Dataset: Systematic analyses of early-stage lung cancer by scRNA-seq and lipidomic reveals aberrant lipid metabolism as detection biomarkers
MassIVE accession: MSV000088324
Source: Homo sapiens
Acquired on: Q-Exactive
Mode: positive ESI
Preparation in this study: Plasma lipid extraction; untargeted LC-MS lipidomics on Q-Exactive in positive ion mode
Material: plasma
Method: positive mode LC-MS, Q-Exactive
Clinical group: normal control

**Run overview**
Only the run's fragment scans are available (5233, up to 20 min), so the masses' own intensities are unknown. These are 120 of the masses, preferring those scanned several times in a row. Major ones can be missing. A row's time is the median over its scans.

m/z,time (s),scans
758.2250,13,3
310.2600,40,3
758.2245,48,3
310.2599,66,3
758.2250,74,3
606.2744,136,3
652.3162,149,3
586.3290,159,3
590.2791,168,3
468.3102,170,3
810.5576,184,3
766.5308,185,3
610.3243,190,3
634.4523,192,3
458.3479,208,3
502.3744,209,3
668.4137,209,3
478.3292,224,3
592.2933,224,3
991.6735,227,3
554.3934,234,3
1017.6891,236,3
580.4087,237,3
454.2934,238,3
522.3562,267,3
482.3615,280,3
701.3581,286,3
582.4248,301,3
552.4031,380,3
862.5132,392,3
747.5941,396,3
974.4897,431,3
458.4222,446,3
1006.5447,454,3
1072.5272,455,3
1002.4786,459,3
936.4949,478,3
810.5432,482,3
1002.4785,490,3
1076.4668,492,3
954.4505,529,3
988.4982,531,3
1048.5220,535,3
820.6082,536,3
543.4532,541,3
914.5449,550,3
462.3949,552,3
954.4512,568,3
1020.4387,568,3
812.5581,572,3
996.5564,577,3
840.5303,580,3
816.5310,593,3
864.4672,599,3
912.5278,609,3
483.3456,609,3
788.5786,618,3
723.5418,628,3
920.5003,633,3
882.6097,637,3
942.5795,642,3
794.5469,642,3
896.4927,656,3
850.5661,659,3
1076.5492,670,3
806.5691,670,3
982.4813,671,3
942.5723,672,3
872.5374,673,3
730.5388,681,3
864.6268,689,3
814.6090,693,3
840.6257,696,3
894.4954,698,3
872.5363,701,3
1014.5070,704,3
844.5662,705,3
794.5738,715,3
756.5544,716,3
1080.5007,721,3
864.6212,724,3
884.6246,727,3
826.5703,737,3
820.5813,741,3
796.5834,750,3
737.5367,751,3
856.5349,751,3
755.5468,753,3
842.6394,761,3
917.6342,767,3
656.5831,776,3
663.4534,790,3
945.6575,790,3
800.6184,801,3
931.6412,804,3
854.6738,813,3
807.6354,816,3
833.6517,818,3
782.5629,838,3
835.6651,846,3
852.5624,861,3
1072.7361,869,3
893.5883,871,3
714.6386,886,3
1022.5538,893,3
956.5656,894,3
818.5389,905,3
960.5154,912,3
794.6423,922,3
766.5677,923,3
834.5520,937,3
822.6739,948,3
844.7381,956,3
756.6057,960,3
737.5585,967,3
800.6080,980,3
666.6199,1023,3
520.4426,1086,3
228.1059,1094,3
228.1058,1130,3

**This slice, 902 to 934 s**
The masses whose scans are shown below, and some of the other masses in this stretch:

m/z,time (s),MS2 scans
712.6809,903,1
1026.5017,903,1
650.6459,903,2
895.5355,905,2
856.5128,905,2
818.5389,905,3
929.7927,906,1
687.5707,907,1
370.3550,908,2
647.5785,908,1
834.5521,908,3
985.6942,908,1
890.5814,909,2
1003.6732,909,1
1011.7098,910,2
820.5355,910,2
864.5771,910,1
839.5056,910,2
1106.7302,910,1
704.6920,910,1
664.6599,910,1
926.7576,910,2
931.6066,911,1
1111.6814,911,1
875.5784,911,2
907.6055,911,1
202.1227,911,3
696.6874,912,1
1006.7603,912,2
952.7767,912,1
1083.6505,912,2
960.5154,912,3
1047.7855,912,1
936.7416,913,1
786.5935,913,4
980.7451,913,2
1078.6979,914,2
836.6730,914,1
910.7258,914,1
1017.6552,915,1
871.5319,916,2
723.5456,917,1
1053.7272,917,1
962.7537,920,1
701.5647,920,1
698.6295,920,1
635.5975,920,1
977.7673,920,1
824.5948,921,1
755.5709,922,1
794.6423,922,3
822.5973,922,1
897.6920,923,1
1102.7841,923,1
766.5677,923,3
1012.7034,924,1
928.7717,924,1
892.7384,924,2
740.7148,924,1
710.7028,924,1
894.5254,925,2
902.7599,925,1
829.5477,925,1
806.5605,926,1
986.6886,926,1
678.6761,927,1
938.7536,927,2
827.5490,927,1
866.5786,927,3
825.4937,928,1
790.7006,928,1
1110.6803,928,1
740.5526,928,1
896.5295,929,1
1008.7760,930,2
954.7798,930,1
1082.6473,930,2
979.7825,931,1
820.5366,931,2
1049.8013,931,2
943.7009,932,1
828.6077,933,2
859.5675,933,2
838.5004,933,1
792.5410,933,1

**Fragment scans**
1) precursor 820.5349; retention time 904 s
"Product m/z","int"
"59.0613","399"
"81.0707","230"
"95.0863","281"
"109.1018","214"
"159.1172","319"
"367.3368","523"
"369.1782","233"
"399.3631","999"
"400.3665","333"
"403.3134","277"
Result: Low-mass fragments fit 109.1018 C8H13+, 95.0863 C7H11+, 81.0707 C6H9+, 59.0613 C2H7N2+. No formula scored well. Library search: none.

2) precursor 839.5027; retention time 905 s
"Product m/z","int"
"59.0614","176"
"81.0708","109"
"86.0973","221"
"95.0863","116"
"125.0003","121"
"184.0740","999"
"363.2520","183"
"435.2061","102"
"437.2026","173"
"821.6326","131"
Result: Low-mass fragments fit 95.0863 C7H11+, 86.0973 C5H12N+, 81.0708 C6H9+, 59.0614 C2H7N2+. No formula scored well. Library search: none.

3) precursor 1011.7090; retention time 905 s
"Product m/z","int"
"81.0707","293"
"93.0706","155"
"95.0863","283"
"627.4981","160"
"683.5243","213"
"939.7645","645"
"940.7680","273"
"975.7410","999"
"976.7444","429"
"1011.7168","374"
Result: Losses from the precursor: HCl to 975.7410. Low-mass fragments fit 95.0863 C7H11+, 93.0706 C7H9+, 81.0707 C6H9+. No formula scored well. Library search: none.

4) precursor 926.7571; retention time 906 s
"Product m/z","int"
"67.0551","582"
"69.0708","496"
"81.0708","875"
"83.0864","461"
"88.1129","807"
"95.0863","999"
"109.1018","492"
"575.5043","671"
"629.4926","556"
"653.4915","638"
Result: Tentative composition C61H100NO5+. Another ion of the same compound would help confirm this. Estimated probability 0.69.
Peak formulas, by exact mass: 67.0551 = C5H7+; 69.0708 = C5H9+; 81.0708 = C6H9+; 83.0864 = C6H11+; 88.1129 = C5H14N+; 95.0863 = C7H11+; 109.1018 = C8H13+; 575.5043 = C37H67O4+; 629.4926 = C43H65O3+; 653.4915 = C45H65O3+

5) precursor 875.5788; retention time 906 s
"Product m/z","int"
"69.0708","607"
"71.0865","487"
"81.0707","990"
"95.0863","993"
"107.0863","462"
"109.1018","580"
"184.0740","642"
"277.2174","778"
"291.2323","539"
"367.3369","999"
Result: Low-mass fragments fit 109.1018 C8H13+, 107.0863 C8H11+, 95.0863 C7H11+, 81.0707 C6H9+, 71.0865 C5H11+, 69.0708 C5H9+. No formula scored well. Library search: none.

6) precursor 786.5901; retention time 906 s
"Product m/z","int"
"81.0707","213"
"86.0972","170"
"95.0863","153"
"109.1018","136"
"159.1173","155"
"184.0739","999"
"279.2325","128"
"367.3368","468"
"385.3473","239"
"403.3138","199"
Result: Low-mass fragments fit 109.1018 C8H13+, 95.0863 C7H11+, 86.0972 C5H12N+, 81.0707 C6H9+. No formula scored well. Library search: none.

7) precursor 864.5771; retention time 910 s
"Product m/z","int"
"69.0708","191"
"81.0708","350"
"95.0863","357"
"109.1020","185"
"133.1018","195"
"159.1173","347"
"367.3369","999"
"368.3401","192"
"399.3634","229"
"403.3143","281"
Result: Low-mass fragments fit 133.1018 C10H13+, 109.1020 C8H13+, 95.0863 C7H11+, 81.0708 C6H9+, 69.0708 C5H9+. No formula scored well. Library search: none. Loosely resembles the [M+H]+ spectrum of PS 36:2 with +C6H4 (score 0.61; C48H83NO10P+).

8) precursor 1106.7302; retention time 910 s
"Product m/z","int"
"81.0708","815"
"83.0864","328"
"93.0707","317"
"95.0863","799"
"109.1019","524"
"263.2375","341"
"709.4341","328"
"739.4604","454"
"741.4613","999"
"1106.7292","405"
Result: Low-mass fragments fit 109.1019 C8H13+, 95.0863 C7H11+, 93.0707 C7H9+, 83.0864 C6H11+, 81.0708 C6H9+. No formula scored well. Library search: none.

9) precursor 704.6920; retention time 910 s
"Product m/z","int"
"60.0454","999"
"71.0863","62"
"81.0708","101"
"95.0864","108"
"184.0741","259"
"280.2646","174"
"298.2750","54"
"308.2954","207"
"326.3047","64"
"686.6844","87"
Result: A weak lead: Cer 46:2;O2, C46H89NO3, [M+H]+. Estimated probability 0.61.
Peak formulas, by exact mass: 60.0454 = C2H6NO+; 71.0863 = C5H11+; 81.0708 = C6H9+; 95.0864 = C7H11+; 280.2646 = C18H34NO+; 298.2750 = C18H36NO2+; 308.2954 = C20H38NO+; 326.3047 = C20H40NO2+; 686.6844 = C46H88NO2+ loss of H2O

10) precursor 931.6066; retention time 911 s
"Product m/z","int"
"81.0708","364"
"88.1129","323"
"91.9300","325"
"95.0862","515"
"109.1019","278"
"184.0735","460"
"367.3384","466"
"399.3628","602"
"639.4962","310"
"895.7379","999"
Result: Low-mass fragments fit 109.1019 C8H13+, 95.0862 C7H11+, 88.1129 C5H14N+, 81.0708 C6H9+. No formula scored well. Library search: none.

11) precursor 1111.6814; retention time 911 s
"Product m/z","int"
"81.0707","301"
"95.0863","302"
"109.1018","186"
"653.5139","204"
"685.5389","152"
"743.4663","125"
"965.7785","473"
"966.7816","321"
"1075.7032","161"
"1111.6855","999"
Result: Low-mass fragments fit 109.1018 C8H13+, 95.0863 C7H11+, 81.0707 C6H9+. No formula scored well. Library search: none.

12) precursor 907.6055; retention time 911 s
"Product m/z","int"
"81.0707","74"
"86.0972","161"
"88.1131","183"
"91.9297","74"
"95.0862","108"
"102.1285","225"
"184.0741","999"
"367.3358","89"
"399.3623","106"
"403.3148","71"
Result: Low-mass fragments fit 102.1285 C6H16N+, 95.0862 C7H11+, 88.1131 C5H14N+, 86.0972 C5H12N+, 81.0707 C6H9+. No formula scored well. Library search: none.

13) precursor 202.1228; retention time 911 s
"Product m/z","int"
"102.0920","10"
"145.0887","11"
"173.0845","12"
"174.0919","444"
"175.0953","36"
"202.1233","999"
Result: Tentatively 6-ethoxy-2,4-dimethylquinoline, CCOc1ccc2nc(C)cc(C)c2c1 (C13H15NO, [M+H]+). Estimated probability 0.67. Class: Quinolines and derivatives.
Peak formulas, by exact mass: 174.0919 = C11H12NO+ loss of C2H4; 202.1233 = C13H16NO+ precursor
Possible structures for C13H15NO [M+H]+ (probability): 6-ethoxy-2,4-dimethylquinoline, CCOc1ccc2nc(C)cc(C)c2c1, p=67%; something else, p=33%

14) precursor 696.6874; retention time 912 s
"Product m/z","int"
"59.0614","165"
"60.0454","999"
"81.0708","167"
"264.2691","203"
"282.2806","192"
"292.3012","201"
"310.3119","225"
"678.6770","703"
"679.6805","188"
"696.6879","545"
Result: C44H90NO4+; most likely C44H89NO4 as [M+H]+. No structure assigned. Estimated probability 0.74. Class: Sphingolipids.
Peak formulas, by exact mass: 60.0454 = C2H6NO+; 81.0708 = C6H9+; 264.2691 = C18H34N+; 282.2806 = C18H36NO+; 292.3012 = C20H38N+; 310.3119 = C20H40NO+; 678.6770 = C44H88NO3+ loss of H2O; 696.6879 = C44H90NO4+ precursor

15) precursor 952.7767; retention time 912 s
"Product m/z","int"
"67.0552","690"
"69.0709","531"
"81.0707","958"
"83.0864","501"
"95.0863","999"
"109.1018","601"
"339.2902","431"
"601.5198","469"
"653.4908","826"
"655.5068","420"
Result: Low-mass fragments fit 109.1018 C8H13+, 95.0863 C7H11+, 83.0864 C6H11+, 81.0707 C6H9+, 69.0709 C5H9+, 67.0552 C5H7+. No formula scored well. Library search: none.

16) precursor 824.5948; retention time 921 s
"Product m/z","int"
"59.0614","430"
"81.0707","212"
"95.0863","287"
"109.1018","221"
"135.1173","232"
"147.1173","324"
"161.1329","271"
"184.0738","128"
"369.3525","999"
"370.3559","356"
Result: Low-mass fragments fit 109.1018 C8H13+, 95.0863 C7H11+, 81.0707 C6H9+, 59.0614 C2H7N2+. No formula scored well. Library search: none.

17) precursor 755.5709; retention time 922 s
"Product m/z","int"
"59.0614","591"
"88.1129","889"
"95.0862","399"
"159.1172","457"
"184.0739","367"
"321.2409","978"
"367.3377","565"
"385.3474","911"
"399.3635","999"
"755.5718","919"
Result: Low-mass fragments fit 95.0862 C7H11+, 88.1129 C5H14N+, 59.0614 C2H7N2+. Ranked ion formulas (unconfirmed): C42H80N2O7P+ 0.09. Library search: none.

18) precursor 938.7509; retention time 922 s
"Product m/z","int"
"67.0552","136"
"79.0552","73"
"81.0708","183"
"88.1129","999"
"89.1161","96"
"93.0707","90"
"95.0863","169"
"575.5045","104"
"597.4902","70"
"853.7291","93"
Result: Tentative composition C57H105KNO6+. Another ion of the same compound would help confirm this. Estimated probability 0.57.
Peak formulas, by exact mass: 67.0552 = C5H7+; 79.0552 = C6H7+; 81.0708 = C6H9+; 88.1129 = C5H14N+; 93.0707 = C7H9+; 95.0863 = C7H11+; 575.5045 = C37H67O4+

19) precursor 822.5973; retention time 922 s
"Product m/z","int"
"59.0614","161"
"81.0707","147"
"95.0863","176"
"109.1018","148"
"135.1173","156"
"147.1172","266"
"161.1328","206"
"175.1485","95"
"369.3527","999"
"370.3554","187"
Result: Low-mass fragments fit 109.1018 C8H13+, 95.0863 C7H11+, 81.0707 C6H9+, 59.0614 C2H7N2+. No formula scored well. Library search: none.

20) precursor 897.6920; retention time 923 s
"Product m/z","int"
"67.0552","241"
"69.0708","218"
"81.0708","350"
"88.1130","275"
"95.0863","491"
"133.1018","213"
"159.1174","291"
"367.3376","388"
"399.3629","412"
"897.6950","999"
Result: Low-mass fragments fit 133.1018 C10H13+, 95.0863 C7H11+, 88.1130 C5H14N+, 81.0708 C6H9+, 69.0708 C5H9+, 67.0552 C5H7+. No formula scored well. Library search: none.

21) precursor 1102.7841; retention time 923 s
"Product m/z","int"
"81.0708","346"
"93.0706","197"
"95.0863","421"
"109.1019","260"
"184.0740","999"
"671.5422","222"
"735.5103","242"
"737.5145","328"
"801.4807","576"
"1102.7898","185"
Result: Low-mass fragments fit 109.1019 C8H13+, 95.0863 C7H11+, 93.0706 C7H9+, 81.0708 C6H9+. No formula scored well. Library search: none.

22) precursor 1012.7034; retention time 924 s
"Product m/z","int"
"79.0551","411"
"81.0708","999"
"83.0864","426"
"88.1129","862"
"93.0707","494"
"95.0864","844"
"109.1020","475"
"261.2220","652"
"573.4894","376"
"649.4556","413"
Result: Low-mass fragments fit 109.1020 C8H13+, 95.0864 C7H11+, 93.0707 C7H9+, 88.1129 C5H14N+, 83.0864 C6H11+, 81.0708 C6H9+, 79.0551 C6H7+. No formula scored well. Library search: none.

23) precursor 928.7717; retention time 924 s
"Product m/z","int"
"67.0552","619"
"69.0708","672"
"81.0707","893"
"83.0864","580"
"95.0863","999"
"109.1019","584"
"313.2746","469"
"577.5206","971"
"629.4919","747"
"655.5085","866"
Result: Low-mass fragments fit 109.1019 C8H13+, 95.0863 C7H11+, 83.0864 C6H11+, 81.0707 C6H9+, 69.0708 C5H9+, 67.0552 C5H7+. No formula scored well. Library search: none.

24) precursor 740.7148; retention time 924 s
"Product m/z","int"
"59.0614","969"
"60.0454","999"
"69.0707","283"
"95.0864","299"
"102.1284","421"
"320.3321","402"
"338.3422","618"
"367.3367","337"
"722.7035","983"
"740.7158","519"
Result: Tentative composition C46H94NO5+. Estimated probability 0.80.
Peak formulas, by exact mass: 69.0707 = C5H9+; 95.0864 = C7H11+; 320.3321 = C22H42N+; 338.3422 = C22H44NO+; 367.3367 = C27H43+; 722.7035 = C46H92NO4+ loss of H2O; 740.7158 = C46H94NO5+ precursor

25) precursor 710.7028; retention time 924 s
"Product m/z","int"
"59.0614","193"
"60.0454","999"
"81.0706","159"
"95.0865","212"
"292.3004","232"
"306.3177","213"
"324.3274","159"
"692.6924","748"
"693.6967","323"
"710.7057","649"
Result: Likely the lipid Cer 45:0;O3 (C45H91NO4, [M+H]+). Estimated probability 0.74.
Peak formulas, by exact mass: 60.0454 = C2H6NO+; 81.0706 = C6H9+; 95.0865 = C7H11+; 292.3004 = C20H38N+; 306.3177 = C21H40N+; 324.3274 = C21H42NO+; 692.6924 = C45H90NO3+ loss of H2O; 710.7057 = C45H92NO4+ precursor

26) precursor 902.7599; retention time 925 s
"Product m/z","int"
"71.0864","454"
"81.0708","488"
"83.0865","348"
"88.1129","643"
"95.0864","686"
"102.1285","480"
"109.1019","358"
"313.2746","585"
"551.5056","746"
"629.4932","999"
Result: Low-mass fragments fit 109.1019 C8H13+, 102.1285 C6H16N+, 95.0864 C7H11+, 88.1129 C5H14N+, 83.0865 C6H11+, 81.0708 C6H9+, 71.0864 C5H11+. No formula scored well. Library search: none.

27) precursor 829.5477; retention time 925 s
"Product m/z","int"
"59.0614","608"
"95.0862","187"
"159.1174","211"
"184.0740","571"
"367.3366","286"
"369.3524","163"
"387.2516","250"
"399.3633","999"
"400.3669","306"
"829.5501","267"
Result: Low-mass fragments fit 95.0862 C7H11+, 59.0614 C2H7N2+. No formula scored well. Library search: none.

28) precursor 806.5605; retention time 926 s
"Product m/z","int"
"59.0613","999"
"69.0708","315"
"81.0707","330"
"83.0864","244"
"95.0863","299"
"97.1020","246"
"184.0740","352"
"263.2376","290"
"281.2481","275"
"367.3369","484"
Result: Low-mass fragments fit 97.1020 C7H13+, 95.0863 C7H11+, 83.0864 C6H11+, 81.0707 C6H9+, 69.0708 C5H9+, 59.0613 C2H7N2+. No formula scored well. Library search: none.

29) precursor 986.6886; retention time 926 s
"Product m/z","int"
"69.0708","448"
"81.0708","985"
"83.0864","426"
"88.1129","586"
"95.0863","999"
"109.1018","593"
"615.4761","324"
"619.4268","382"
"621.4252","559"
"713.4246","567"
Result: Low-mass fragments fit 109.1018 C8H13+, 95.0863 C7H11+, 88.1129 C5H14N+, 83.0864 C6H11+, 81.0708 C6H9+, 69.0708 C5H9+. No formula scored well. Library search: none.

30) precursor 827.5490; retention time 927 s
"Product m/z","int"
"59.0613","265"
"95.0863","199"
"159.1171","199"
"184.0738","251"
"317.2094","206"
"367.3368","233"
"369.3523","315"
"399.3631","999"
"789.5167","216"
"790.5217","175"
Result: Low-mass fragments fit 95.0863 C7H11+, 59.0613 C2H7N2+. No formula scored well. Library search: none.

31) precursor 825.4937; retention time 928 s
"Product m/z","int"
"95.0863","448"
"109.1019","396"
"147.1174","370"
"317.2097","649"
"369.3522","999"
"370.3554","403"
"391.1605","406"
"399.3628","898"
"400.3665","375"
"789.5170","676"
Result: Losses from the precursor: HCl to 789.5170. Low-mass fragments fit 109.1019 C8H13+, 95.0863 C7H11+. No formula scored well. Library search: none.

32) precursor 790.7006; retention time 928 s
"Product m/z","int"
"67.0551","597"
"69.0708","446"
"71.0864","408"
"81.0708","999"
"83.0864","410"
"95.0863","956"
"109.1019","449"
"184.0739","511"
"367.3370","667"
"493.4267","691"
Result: Low-mass fragments fit 109.1019 C8H13+, 95.0863 C7H11+, 83.0864 C6H11+, 81.0708 C6H9+, 71.0864 C5H11+, 69.0708 C5H9+, 67.0551 C5H7+. No formula scored well. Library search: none.

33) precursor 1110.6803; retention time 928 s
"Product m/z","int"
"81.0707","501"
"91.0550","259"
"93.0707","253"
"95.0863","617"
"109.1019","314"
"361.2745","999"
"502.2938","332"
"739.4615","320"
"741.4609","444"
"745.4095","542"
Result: Low-mass fragments fit 109.1019 C8H13+, 95.0863 C7H11+, 93.0707 C7H9+, 91.0550 C7H7+, 81.0707 C6H9+. No formula scored well. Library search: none.

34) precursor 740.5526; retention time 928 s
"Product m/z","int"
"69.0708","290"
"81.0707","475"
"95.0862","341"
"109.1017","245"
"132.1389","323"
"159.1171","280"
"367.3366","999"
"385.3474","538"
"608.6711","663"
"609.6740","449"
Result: Low-mass fragments fit 132.1389 C7H18NO+, 109.1017 C8H13+, 95.0862 C7H11+, 81.0707 C6H9+, 69.0708 C5H9+. No formula scored well. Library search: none.

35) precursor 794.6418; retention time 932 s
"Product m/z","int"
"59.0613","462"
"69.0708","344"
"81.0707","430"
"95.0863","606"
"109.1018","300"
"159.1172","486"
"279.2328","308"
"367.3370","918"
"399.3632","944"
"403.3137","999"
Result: Low-mass fragments fit 109.1018 C8H13+, 95.0863 C7H11+, 81.0707 C6H9+, 69.0708 C5H9+, 59.0613 C2H7N2+. No formula scored well. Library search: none.

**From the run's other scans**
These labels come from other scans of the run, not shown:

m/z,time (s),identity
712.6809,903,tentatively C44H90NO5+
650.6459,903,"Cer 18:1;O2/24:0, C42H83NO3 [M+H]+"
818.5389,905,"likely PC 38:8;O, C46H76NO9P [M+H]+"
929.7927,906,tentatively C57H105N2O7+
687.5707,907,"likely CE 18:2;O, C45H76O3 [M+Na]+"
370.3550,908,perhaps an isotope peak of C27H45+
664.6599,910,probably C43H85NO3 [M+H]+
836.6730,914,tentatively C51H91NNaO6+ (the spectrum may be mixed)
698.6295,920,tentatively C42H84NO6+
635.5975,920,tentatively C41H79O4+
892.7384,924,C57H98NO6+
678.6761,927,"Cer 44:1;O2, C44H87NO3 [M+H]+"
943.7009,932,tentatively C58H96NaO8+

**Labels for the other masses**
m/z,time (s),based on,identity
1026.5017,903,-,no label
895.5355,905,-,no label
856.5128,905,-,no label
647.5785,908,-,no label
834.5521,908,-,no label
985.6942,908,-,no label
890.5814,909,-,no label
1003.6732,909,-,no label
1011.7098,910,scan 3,no label
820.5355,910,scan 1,no label
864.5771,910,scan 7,no label
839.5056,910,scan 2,no label
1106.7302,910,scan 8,no label
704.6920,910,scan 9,"tentatively Cer 46:2;O2, C46H89NO3 [M+H]+"
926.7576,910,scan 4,tentatively C61H100NO5+
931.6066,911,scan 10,no label
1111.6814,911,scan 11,no label
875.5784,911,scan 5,no label
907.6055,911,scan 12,no label
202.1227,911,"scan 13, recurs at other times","tentatively 6-ethoxy-2,4-dimethylquinoline, C13H15NO [M+H]+ (perhaps background, or a peak's tail)"
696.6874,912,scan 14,probably C44H89NO4 [M+H]+
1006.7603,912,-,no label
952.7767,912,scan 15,no label
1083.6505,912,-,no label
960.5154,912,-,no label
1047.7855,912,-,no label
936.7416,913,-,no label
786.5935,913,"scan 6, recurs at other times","no label (perhaps background, or a peak's tail)"
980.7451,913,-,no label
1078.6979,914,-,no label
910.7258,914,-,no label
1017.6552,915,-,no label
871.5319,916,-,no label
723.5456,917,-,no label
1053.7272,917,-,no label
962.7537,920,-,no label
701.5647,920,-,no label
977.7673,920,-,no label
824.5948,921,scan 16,no label
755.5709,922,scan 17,no label
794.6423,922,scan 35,no label
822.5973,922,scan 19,no label
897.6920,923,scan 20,no label
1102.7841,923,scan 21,no label
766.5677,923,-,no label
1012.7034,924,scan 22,no label
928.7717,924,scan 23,no label
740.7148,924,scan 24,tentatively C46H94NO5+
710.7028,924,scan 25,"likely Cer 45:0;O3, C45H91NO4 [M+H]+"
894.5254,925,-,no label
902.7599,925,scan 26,no label
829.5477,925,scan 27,no label
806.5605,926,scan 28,no label
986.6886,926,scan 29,no label
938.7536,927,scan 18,tentatively C57H105KNO6+
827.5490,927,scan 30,no label
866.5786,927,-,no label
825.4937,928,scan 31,no label
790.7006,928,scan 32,no label
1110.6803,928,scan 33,no label
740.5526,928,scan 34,no label
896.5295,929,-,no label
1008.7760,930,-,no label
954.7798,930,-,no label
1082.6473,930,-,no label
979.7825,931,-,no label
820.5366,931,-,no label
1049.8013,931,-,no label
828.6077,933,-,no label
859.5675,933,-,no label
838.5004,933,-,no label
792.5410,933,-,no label